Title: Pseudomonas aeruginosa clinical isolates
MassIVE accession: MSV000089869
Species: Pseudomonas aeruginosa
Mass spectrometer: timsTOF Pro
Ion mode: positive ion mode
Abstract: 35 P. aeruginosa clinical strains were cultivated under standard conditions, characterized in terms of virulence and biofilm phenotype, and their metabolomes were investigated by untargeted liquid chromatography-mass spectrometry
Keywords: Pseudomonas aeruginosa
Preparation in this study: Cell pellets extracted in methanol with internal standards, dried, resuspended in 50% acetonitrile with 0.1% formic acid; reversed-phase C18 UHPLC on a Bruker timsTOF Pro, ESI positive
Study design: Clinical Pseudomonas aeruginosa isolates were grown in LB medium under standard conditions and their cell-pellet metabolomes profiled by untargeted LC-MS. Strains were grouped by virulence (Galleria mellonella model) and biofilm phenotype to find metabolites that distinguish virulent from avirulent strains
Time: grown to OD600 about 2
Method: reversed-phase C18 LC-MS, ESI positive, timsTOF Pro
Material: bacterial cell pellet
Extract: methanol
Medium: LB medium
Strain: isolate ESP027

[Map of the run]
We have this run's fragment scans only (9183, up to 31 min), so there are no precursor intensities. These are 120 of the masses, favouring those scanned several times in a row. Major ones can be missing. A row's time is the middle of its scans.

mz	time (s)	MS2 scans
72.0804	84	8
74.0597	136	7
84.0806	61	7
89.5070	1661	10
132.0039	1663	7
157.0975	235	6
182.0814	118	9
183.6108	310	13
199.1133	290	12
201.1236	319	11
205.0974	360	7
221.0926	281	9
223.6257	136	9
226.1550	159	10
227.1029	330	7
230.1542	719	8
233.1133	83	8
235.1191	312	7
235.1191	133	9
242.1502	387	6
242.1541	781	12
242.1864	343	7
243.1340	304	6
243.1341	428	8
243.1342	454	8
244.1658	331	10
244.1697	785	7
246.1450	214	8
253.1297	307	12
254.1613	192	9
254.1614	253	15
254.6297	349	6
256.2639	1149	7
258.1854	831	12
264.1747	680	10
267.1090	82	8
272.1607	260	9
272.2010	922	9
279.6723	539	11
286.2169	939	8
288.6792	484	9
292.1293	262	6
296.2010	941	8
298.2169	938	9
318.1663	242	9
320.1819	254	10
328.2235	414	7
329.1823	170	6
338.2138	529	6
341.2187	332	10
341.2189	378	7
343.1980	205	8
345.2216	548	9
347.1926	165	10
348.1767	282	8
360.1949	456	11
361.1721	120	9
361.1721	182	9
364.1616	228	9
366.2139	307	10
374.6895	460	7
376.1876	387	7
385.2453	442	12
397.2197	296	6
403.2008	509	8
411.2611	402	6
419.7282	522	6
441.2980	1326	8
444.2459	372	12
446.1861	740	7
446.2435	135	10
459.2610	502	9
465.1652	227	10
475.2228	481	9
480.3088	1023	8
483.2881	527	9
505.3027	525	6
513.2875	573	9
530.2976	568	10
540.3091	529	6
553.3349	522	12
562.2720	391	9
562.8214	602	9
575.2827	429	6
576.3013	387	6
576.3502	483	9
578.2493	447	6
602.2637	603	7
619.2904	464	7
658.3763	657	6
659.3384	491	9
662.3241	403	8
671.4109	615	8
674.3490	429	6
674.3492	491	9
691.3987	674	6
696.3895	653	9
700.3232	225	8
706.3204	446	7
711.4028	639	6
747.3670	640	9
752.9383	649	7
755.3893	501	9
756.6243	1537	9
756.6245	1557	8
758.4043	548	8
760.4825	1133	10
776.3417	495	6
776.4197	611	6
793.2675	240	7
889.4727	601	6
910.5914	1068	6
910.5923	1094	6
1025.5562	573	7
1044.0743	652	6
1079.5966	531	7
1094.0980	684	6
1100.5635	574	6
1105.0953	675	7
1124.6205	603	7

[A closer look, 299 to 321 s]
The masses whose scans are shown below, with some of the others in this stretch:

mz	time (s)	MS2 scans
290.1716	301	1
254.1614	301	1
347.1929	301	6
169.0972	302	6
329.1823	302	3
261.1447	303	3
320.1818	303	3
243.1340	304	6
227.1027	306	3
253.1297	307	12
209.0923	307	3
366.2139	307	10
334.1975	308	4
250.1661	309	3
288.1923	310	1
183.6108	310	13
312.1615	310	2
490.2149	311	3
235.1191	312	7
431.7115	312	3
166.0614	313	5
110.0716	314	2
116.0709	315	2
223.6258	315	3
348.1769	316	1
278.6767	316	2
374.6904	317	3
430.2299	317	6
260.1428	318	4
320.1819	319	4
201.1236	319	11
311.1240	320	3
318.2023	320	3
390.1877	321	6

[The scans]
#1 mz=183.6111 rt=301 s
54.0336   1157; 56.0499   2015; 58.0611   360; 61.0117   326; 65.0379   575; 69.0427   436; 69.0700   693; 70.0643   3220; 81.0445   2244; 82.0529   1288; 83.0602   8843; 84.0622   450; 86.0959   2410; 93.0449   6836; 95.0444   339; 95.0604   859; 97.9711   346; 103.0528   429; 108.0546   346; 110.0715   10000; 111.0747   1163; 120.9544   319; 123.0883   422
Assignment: No confident formula. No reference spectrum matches.

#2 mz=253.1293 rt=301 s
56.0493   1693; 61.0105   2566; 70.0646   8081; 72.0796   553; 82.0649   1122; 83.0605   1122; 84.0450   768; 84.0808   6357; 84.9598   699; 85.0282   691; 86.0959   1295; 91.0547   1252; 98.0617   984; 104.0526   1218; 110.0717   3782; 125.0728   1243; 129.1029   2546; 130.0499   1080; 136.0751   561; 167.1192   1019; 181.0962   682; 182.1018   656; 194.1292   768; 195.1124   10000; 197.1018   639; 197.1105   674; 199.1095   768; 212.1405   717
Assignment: C11H17N4O3+; most likely C11H16N4O3 as [M+H]+. No structure assigned. Likely class: Carboxylic acids and derivatives.
Candidates for C11H16N4O3 [M+H]+, with the chance of each: Histidylproline, NC(Cc1c[nH]cn1)C(=O)N1CCCC1C(=O)O: 0.16 | Pro-His, O=C(O)C(Cc1cnc[nH]1)NC(=O)C1CCCN1: 0.06 | other: 0.78
Assigned peaks: 195.1124 C10H15N2O2+ (loss of CH2N2O) | 194.1292 C10H16N3O+ (loss of CHNO2) | 136.0751 C8H10NO+ | 130.0499 C5H8NO3+ | 129.1029 C6H13N2O+ | 110.0717 C5H8N3+ | 91.0547 C7H7+ | 86.0959 C5H12N+ | 85.0282 C4H5O2+ | 84.0808 C5H10N+ | 84.0450 C4H6NO+ | 83.0605 C4H7N2+ | 82.0649 C5H8N+ | 70.0646 C4H8N+ | 56.0493 C3H6N+

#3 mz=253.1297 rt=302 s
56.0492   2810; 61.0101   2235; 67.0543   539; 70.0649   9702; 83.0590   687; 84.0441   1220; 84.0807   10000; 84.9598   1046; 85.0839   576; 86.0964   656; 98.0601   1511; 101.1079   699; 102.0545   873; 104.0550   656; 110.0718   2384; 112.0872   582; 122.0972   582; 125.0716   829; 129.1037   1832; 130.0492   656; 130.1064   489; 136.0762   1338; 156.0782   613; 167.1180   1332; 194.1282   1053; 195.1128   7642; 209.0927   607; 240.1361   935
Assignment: C11H17N4O3+; most likely C11H16N4O3 as [M+H]+. No structure assigned. Likely class: Carboxylic acids and derivatives.
Candidates for C11H16N4O3 [M+H]+, with the chance of each: Histidylproline, NC(Cc1c[nH]cn1)C(=O)N1CCCC1C(=O)O: 0.16 | Pro-His, O=C(O)C(Cc1cnc[nH]1)NC(=O)C1CCCN1: 0.06 | other: 0.78
Assigned peaks: 209.0927 C10H13N2O3+ (loss of CH4N2) | 195.1128 C10H15N2O2+ (loss of CH2N2O) | 194.1282 C10H16N3O+ (loss of CHNO2) | 167.1180 C9H15N2O+ (loss of C2H2N2O2) | 136.0762 C8H10NO+ | 130.0492 C5H8NO3+ | 125.0716 C6H9N2O+ | 122.0972 C8H12N+ | 112.0872 C5H10N3+ | 110.0718 C5H8N3+ | 102.0545 C4H8NO2+ | 101.1079 C5H13N2+ | 98.0601 C5H8NO+ | 86.0964 C5H12N+ | 84.0807 C5H10N+ | 84.0441 C4H6NO+ | 70.0649 C4H8N+ | 67.0543 C5H7+ | 56.0492 C3H6N+

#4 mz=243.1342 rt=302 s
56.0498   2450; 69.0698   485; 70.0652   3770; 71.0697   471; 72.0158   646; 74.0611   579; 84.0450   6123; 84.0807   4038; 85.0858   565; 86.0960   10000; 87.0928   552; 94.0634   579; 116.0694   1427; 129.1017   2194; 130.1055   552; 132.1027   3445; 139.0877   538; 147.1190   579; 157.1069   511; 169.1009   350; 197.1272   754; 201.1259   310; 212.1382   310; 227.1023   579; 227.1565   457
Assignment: Composition C11H19N2O4+; not identified further. Likely class: Carboxylic acids and derivatives.
Assigned peaks: 227.1023 C10H15N2O4+ (loss of CH4) | 139.0877 C7H11N2O+ | 132.1027 C6H14NO2+ | 129.1017 C6H13N2O+ | 86.0960 C5H12N+ | 84.0807 C5H10N+ | 84.0450 C4H6NO+ | 74.0611 C3H8NO+ | 70.0652 C4H8N+ | 69.0698 C5H9+ | 56.0498 C3H6N+

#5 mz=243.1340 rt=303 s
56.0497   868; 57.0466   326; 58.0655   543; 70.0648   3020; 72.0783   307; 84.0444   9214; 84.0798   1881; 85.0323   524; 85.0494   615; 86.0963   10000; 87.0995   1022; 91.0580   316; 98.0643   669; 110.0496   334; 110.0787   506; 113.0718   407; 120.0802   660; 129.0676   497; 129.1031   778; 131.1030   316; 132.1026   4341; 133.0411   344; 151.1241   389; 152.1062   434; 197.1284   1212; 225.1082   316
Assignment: Composition C11H19N2O4+; not identified further. Likely class: Carboxylic acids and derivatives.
Assigned peaks: 197.1284 C10H17N2O2+ (loss of CH2O2) | 132.1026 C6H14NO2+ | 129.1031 C6H13N2O+ | 120.0802 C8H10N+ | 113.0718 C5H9N2O+ | 86.0963 C5H12N+ | 84.0444 C4H6NO+ | 70.0648 C4H8N+ | 58.0655 C3H8N+ | 56.0497 C3H6N+

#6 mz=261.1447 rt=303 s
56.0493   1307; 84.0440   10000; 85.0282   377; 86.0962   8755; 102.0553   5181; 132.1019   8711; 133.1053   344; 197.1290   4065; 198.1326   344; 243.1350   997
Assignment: Tentatively Glu-Leu, CC(C)CC(NC(=O)C(N)CCC(=O)O)C(=O)O or a related isomer (C11H20N2O5, [M+H]+). Likely class: Carboxylic acids and derivatives.
Candidates for C11H20N2O5 [M+H]+, with the chance of each: Glu-Leu, CC(C)CC(NC(=O)C(N)CCC(=O)O)C(=O)O: 0.49 | glutamylisoleucine, CCC(C)C(NC(=O)C(N)CCC(=O)O)C(=O)O: 0.04 | other: 0.47
Assigned peaks: 243.1350 C11H19N2O4+ (loss of H2O) | 197.1290 C10H17N2O2+ (loss of CH2O2 + H2O) | 132.1019 C6H14NO2+ | 102.0553 C4H8NO2+ | 86.0962 C5H12N+ | 84.0440 C4H6NO+ | 56.0493 C3H6N+

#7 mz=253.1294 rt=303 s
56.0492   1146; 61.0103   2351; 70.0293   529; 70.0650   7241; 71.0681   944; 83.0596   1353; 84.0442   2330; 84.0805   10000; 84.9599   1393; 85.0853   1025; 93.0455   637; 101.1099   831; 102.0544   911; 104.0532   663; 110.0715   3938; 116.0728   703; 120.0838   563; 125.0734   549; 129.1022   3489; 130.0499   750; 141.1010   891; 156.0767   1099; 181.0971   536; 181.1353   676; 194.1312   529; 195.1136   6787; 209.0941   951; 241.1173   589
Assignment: C11H17N4O3+; most likely C11H16N4O3 as [M+H]+. No structure assigned. Likely class: Carboxylic acids and derivatives.
Candidates for C11H16N4O3 [M+H]+, with the chance of each: Histidylproline, NC(Cc1c[nH]cn1)C(=O)N1CCCC1C(=O)O: 0.16 | Pro-His, O=C(O)C(Cc1cnc[nH]1)NC(=O)C1CCCN1: 0.06 | other: 0.78
Assigned peaks: 195.1136 C10H15N2O2+ (loss of CH2N2O) | 181.0971 C9H13N2O2+ (loss of C2H4N2O) | 156.0767 C6H10N3O2+ (loss of C5H7NO) | 130.0499 C5H8NO3+ | 129.1022 C6H13N2O+ | 110.0715 C5H8N3+ | 102.0544 C4H8NO2+ | 93.0455 C5H5N2+ | 84.0805 C5H10N+ | 84.0442 C4H6NO+ | 83.0596 C4H7N2+ | 70.0650 C4H8N+ | 70.0293 C3H4NO+ | 56.0492 C3H6N+

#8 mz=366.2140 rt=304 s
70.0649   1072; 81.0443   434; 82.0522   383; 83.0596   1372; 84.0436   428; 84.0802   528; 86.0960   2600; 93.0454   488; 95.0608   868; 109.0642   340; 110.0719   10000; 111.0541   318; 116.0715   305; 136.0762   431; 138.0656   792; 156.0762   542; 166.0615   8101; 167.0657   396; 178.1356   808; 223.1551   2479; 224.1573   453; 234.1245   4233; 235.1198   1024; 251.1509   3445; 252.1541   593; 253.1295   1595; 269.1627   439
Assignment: C17H28N5O4+; most likely C17H27N5O4 as [M+H]+. No structure assigned.
Candidates for C17H27N5O4 [M+H]+, with the chance of each: CC(C)CC(N)C(=O)NC(Cc1cnc[nH]1)C(=O)N1CCCC1C(=O)O: 0.47 | CCC(C)C(N)C(=O)NC(Cc1cnc[nH]1)C(=O)N1CCCC1C(=O)O: 0.11 | other: 0.42
Assigned peaks: 253.1295 C11H17N4O3+ | 251.1509 C12H19N4O2+ | 235.1198 C11H15N4O2+ | 234.1245 C12H16N3O2+ | 223.1551 C11H19N4O+ | 166.0615 C7H8N3O2+ | 156.0762 C6H10N3O2+ | 138.0656 C6H8N3O+ | 136.0762 C8H10NO+ | 110.0719 C5H8N3+ | 95.0608 C5H7N2+ | 93.0454 C5H5N2+ | 86.0960 C5H12N+ | 84.0802 C5H10N+ | 84.0436 C4H6NO+ | 83.0596 C4H7N2+ | 81.0443 C4H5N2+ | 70.0649 C4H8N+

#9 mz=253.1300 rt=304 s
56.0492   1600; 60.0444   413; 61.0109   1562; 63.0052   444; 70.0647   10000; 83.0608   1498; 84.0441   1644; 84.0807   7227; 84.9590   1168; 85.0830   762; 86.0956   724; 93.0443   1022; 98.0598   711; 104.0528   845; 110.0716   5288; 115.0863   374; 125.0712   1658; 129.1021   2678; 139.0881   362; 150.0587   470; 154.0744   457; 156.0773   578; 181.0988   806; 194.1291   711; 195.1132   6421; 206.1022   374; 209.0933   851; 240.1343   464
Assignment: C11H17N4O3+; most likely C11H16N4O3 as [M+H]+. No structure assigned. Likely class: Carboxylic acids and derivatives.
Candidates for C11H16N4O3 [M+H]+, with the chance of each: Histidylproline, NC(Cc1c[nH]cn1)C(=O)N1CCCC1C(=O)O: 0.16 | Pro-His, O=C(O)C(Cc1cnc[nH]1)NC(=O)C1CCCN1: 0.06 | other: 0.78
Assigned peaks: 209.0933 C10H13N2O3+ (loss of CH4N2) | 195.1132 C10H15N2O2+ (loss of CH2N2O) | 194.1291 C10H16N3O+ (loss of CHNO2) | 156.0773 C6H10N3O2+ (loss of C5H7NO) | 129.1021 C6H13N2O+ | 125.0712 C6H9N2O+ | 110.0716 C5H8N3+ | 98.0598 C5H8NO+ | 93.0443 C5H5N2+ | 84.0807 C5H10N+ | 84.0441 C4H6NO+ | 83.0608 C4H7N2+ | 70.0647 C4H8N+ | 60.0444 C2H6NO+ | 56.0492 C3H6N+

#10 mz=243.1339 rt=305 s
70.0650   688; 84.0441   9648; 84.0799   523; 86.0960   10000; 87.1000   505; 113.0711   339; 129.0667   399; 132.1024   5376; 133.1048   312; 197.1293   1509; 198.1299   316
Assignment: Comes out with scan 6, and the two masses fit one molecule, C11H20N2O5, as [M+H]+ there and [M+H-H2O]+ here. The ion is then C11H19N2O4+.
Assigned peaks: 197.1293 C10H17N2O2+ (loss of CH2O2) | 132.1024 C6H14NO2+ | 129.0667 C5H9N2O2+ | 86.0960 C5H12N+ | 84.0441 C4H6NO+ | 70.0650 C4H8N+

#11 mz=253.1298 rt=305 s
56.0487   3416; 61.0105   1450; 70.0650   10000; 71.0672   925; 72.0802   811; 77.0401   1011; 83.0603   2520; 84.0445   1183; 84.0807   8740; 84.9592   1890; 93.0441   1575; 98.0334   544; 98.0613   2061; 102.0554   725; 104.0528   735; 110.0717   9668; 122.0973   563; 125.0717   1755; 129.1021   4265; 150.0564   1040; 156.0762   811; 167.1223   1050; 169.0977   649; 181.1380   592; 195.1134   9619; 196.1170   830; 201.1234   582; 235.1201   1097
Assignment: C11H17N4O3+; most likely C11H16N4O3 as [M+H]+. No structure assigned. Likely class: Carboxylic acids and derivatives.
Candidates for C11H16N4O3 [M+H]+, with the chance of each: Histidylproline, NC(Cc1c[nH]cn1)C(=O)N1CCCC1C(=O)O: 0.16 | Pro-His, O=C(O)C(Cc1cnc[nH]1)NC(=O)C1CCCN1: 0.06 | other: 0.78
Assigned peaks: 235.1201 C11H15N4O2+ (loss of H2O) | 195.1134 C10H15N2O2+ (loss of CH2N2O) | 169.0977 C8H13N2O2+ (loss of C3H4N2O) | 156.0762 C6H10N3O2+ (loss of C5H7NO) | 129.1021 C6H13N2O+ | 125.0717 C6H9N2O+ | 122.0973 C8H12N+ | 110.0717 C5H8N3+ | 102.0554 C4H8NO2+ | 93.0441 C5H5N2+ | 84.0807 C5H10N+ | 84.0445 C4H6NO+ | 83.0603 C4H7N2+ | 72.0802 C4H10N+ | 70.0650 C4H8N+ | 56.0487 C3H6N+

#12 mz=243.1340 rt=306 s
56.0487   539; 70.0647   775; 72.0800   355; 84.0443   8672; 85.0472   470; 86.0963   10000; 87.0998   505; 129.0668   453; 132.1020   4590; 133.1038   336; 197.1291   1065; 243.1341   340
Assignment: Elutes with scan 6, and together they fit one molecule, C11H20N2O5, as [M+H]+ there and [M+H-H2O]+ here. That would make the ion C11H19N2O4+.
Assigned peaks: 243.1341 C11H19N2O4+ precursor | 197.1291 C10H17N2O2+ (loss of CH2O2) | 132.1020 C6H14NO2+ | 129.0668 C5H9N2O2+ | 86.0963 C5H12N+ | 84.0443 C4H6NO+ | 72.0800 C4H10N+ | 70.0647 C4H8N+ | 56.0487 C3H6N+

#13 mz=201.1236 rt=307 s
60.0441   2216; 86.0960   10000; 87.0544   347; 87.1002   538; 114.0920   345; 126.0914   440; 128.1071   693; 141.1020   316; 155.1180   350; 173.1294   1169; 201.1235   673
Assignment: Composition C9H17N2O3+; not identified further. Likely class: Carboxylic acids and derivatives.
Assigned peaks: 201.1235 C9H17N2O3+ precursor | 173.1294 C8H17N2O2+ (loss of CO) | 128.1071 C7H14NO+ (loss of C2H3NO2) | 126.0914 C7H12NO+ (loss of C2H5NO2) | 86.0960 C5H12N+ | 60.0441 C2H6NO+

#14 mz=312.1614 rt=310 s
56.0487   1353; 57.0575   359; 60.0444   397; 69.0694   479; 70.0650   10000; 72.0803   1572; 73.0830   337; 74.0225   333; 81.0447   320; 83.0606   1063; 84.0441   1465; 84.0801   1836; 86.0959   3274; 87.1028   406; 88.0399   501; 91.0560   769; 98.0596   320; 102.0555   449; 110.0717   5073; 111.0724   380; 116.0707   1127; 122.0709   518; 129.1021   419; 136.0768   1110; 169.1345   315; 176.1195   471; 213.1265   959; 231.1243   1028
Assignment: Fragments with one fitting formula: 116.0707 C5H10NO2+, 110.0717 C5H8N3+, 88.0399 C3H6NO2+, 86.0959 C5H12N+, 84.0441 C4H6NO+, 83.0606 C4H7N2+, 72.0803 C4H10N+, 70.0650 C4H8N+. Commonly read as 110.0717 (histidine immonium), 86.0959 (leucine or isoleucine immonium), 70.0650 (proline immonium), though other structures fit. No confident formula. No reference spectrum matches.

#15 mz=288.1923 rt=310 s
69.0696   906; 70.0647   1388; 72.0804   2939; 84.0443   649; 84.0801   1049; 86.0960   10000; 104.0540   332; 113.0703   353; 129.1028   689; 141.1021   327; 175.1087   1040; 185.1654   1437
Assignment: Tentatively Ile-Val-Gly, CCC(C)C(N)C(=O)NC(C(=O)NCC(=O)O)C(C)C or a related isomer (C13H25N3O4, [M+H]+). Likely class: Polypeptides.
Candidates for C13H25N3O4 [M+H]+, with the chance of each: Ile-Val-Gly, CCC(C)C(N)C(=O)NC(C(=O)NCC(=O)O)C(C)C: 0.43 | Val-Ile-Gly, CCC(C)C(NC(=O)C(N)C(C)C)C(=O)NCC(=O)O: 0.04 | other: 0.53
Assigned peaks: 185.1654 C10H21N2O+ | 175.1087 C7H15N2O3+ | 129.1028 C6H13N2O+ | 86.0960 C5H12N+ | 84.0801 C5H10N+ | 84.0443 C4H6NO+ | 72.0804 C4H10N+ | 70.0647 C4H8N+ | 69.0696 C5H9+

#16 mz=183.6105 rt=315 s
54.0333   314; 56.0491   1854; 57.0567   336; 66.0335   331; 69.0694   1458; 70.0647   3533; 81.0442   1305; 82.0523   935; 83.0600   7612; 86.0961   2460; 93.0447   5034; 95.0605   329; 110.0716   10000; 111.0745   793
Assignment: No confident formula. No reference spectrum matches.

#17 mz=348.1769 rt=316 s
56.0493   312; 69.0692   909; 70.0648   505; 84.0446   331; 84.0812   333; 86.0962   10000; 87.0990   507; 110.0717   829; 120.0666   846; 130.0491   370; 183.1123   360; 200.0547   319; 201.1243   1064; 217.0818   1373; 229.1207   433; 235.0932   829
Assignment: Tentatively Ile-Asp-Thr, CCC(C)C(N)C(=O)NC(CC(=O)O)C(=O)NC(C(=O)O)C(C)O or a related isomer (C14H25N3O7, [M+H]+). Likely class: Polypeptides.
Candidates for C14H25N3O7 [M+H]+, with the chance of each: Ile-Asp-Thr, CCC(C)C(N)C(=O)NC(CC(=O)O)C(=O)NC(C(=O)O)C(C)O: 0.35 | Leu-Asp-Thr, CC(C)CC(N)C(=O)NC(CC(=O)O)C(=O)NC(C(=O)O)C(C)O: 0.05 | other: 0.60
Assigned peaks: 235.0932 C8H15N2O6+ | 217.0818 C8H13N2O5+ | 201.1243 C9H17N2O3+ | 120.0666 C4H10NO3+ | 110.0717 C5H8N3+ | 86.0962 C5H12N+ | 70.0648 C4H8N+ | 69.0692 C5H9+

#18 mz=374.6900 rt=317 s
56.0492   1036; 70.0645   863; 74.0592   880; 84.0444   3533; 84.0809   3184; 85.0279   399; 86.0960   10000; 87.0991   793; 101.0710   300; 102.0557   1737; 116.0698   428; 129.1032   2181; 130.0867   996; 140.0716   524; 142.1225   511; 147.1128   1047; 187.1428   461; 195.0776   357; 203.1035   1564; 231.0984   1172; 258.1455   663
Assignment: Fragments with one fitting formula: 147.1128 C6H15N2O2+, 142.1225 C8H16NO+, 130.0867 C6H12NO2+, 102.0557 C4H8NO2+, 86.0960 C5H12N+, 84.0809 C5H10N+, 84.0444 C4H6NO+, 56.0492 C3H6N+. Commonly read as 86.0960 (leucine or isoleucine immonium), 84.0809 (lysine or pipecolate immonium), 84.0444 (glutamate or glutamine fragment), though other structures fit. No confident formula. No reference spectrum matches.

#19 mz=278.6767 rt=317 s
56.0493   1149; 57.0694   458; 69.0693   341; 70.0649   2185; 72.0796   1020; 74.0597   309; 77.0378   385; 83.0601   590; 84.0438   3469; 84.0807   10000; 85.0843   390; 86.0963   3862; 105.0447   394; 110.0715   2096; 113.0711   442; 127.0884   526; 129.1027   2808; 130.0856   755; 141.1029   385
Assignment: Fragments with one fitting formula: 70.0649 C4H8N+, 56.0493 C3H6N+. Commonly read as 70.0649 (proline immonium), though other structures fit. No confident formula. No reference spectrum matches.

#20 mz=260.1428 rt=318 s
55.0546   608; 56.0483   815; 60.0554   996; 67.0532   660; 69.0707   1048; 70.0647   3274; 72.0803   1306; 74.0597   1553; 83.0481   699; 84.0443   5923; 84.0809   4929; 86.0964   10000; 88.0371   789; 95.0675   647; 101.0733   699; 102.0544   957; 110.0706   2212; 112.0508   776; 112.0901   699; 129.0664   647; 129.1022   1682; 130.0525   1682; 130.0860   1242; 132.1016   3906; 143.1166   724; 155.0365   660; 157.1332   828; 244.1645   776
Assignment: Tentative composition C11H22N3O2S+. A better scan would help confirm this.
Assigned peaks: 157.1332 C8H17N2O+ | 132.1016 C6H14NO2+ | 130.0860 C6H12NO2+ | 130.0525 C8H6N2+• | 129.1022 C6H13N2O+ | 129.0664 C5H9N2O2+ | 112.0508 C4H6N3O+ | 110.0706 C5H8N3+ | 102.0544 C4H8NO2+ | 86.0964 C5H12N+ | 84.0809 C5H10N+ | 84.0443 C4H6NO+ | 74.0597 C3H8NO+ | 72.0803 C4H10N+ | 70.0647 C4H8N+ | 69.0707 C5H9+ | 55.0546 C4H7+

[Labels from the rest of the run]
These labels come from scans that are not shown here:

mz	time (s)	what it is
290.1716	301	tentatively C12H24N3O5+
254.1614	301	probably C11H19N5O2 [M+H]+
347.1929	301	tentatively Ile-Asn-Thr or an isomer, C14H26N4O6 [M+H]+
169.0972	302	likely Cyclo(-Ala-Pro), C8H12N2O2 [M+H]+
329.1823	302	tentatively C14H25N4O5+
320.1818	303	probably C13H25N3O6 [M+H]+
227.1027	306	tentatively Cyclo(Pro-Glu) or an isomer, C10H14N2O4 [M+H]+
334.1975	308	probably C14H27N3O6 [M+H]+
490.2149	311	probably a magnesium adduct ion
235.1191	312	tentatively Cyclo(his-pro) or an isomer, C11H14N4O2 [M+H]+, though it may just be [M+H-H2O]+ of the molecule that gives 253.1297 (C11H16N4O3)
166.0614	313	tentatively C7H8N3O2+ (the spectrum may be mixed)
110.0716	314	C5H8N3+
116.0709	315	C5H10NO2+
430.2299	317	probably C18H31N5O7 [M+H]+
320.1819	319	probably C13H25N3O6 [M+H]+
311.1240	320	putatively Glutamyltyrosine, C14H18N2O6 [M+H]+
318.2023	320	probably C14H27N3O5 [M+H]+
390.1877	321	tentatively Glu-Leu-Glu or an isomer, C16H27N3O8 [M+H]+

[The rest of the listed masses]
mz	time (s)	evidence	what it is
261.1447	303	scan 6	tentatively Glu-Leu or an isomer, C11H20N2O5 [M+H]+
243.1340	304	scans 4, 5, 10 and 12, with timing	probably [M+H-H2O]+ of the molecule that gives 261.1447 (tentatively Glu-Leu or an isomer)
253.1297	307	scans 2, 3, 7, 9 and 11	probably C11H16N4O3 [M+H]+
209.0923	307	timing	probably [M+H-H2O]+ of the molecule that gives 227.1027 (tentatively Cyclo(Pro-Glu) or an isomer)
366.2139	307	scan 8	probably C17H27N5O4 [M+H]+
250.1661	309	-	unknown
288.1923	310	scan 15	tentatively Ile-Val-Gly or an isomer, C13H25N3O4 [M+H]+
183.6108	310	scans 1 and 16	unknown
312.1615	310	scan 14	unknown
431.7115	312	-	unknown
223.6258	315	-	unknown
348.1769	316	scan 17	tentatively Ile-Asp-Thr or an isomer, C14H25N3O7 [M+H]+
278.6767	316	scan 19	unknown
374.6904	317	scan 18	unknown
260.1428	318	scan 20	tentatively C11H22N3O2S+
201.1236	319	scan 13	C9H17N2O3+

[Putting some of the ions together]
- At 303 s, 2 masses probably come from one molecule, tentatively Glu-Leu or an isomer (C11H20N2O5): 261.1447 [M+H]+ and 243.1340 [M+H-H2O]+.
- At 306 s, 2 masses probably come from one molecule, tentatively Cyclo(Pro-Glu) or an isomer (C10H14N2O4): 227.1027 [M+H]+ and 209.0923 [M+H-H2O]+.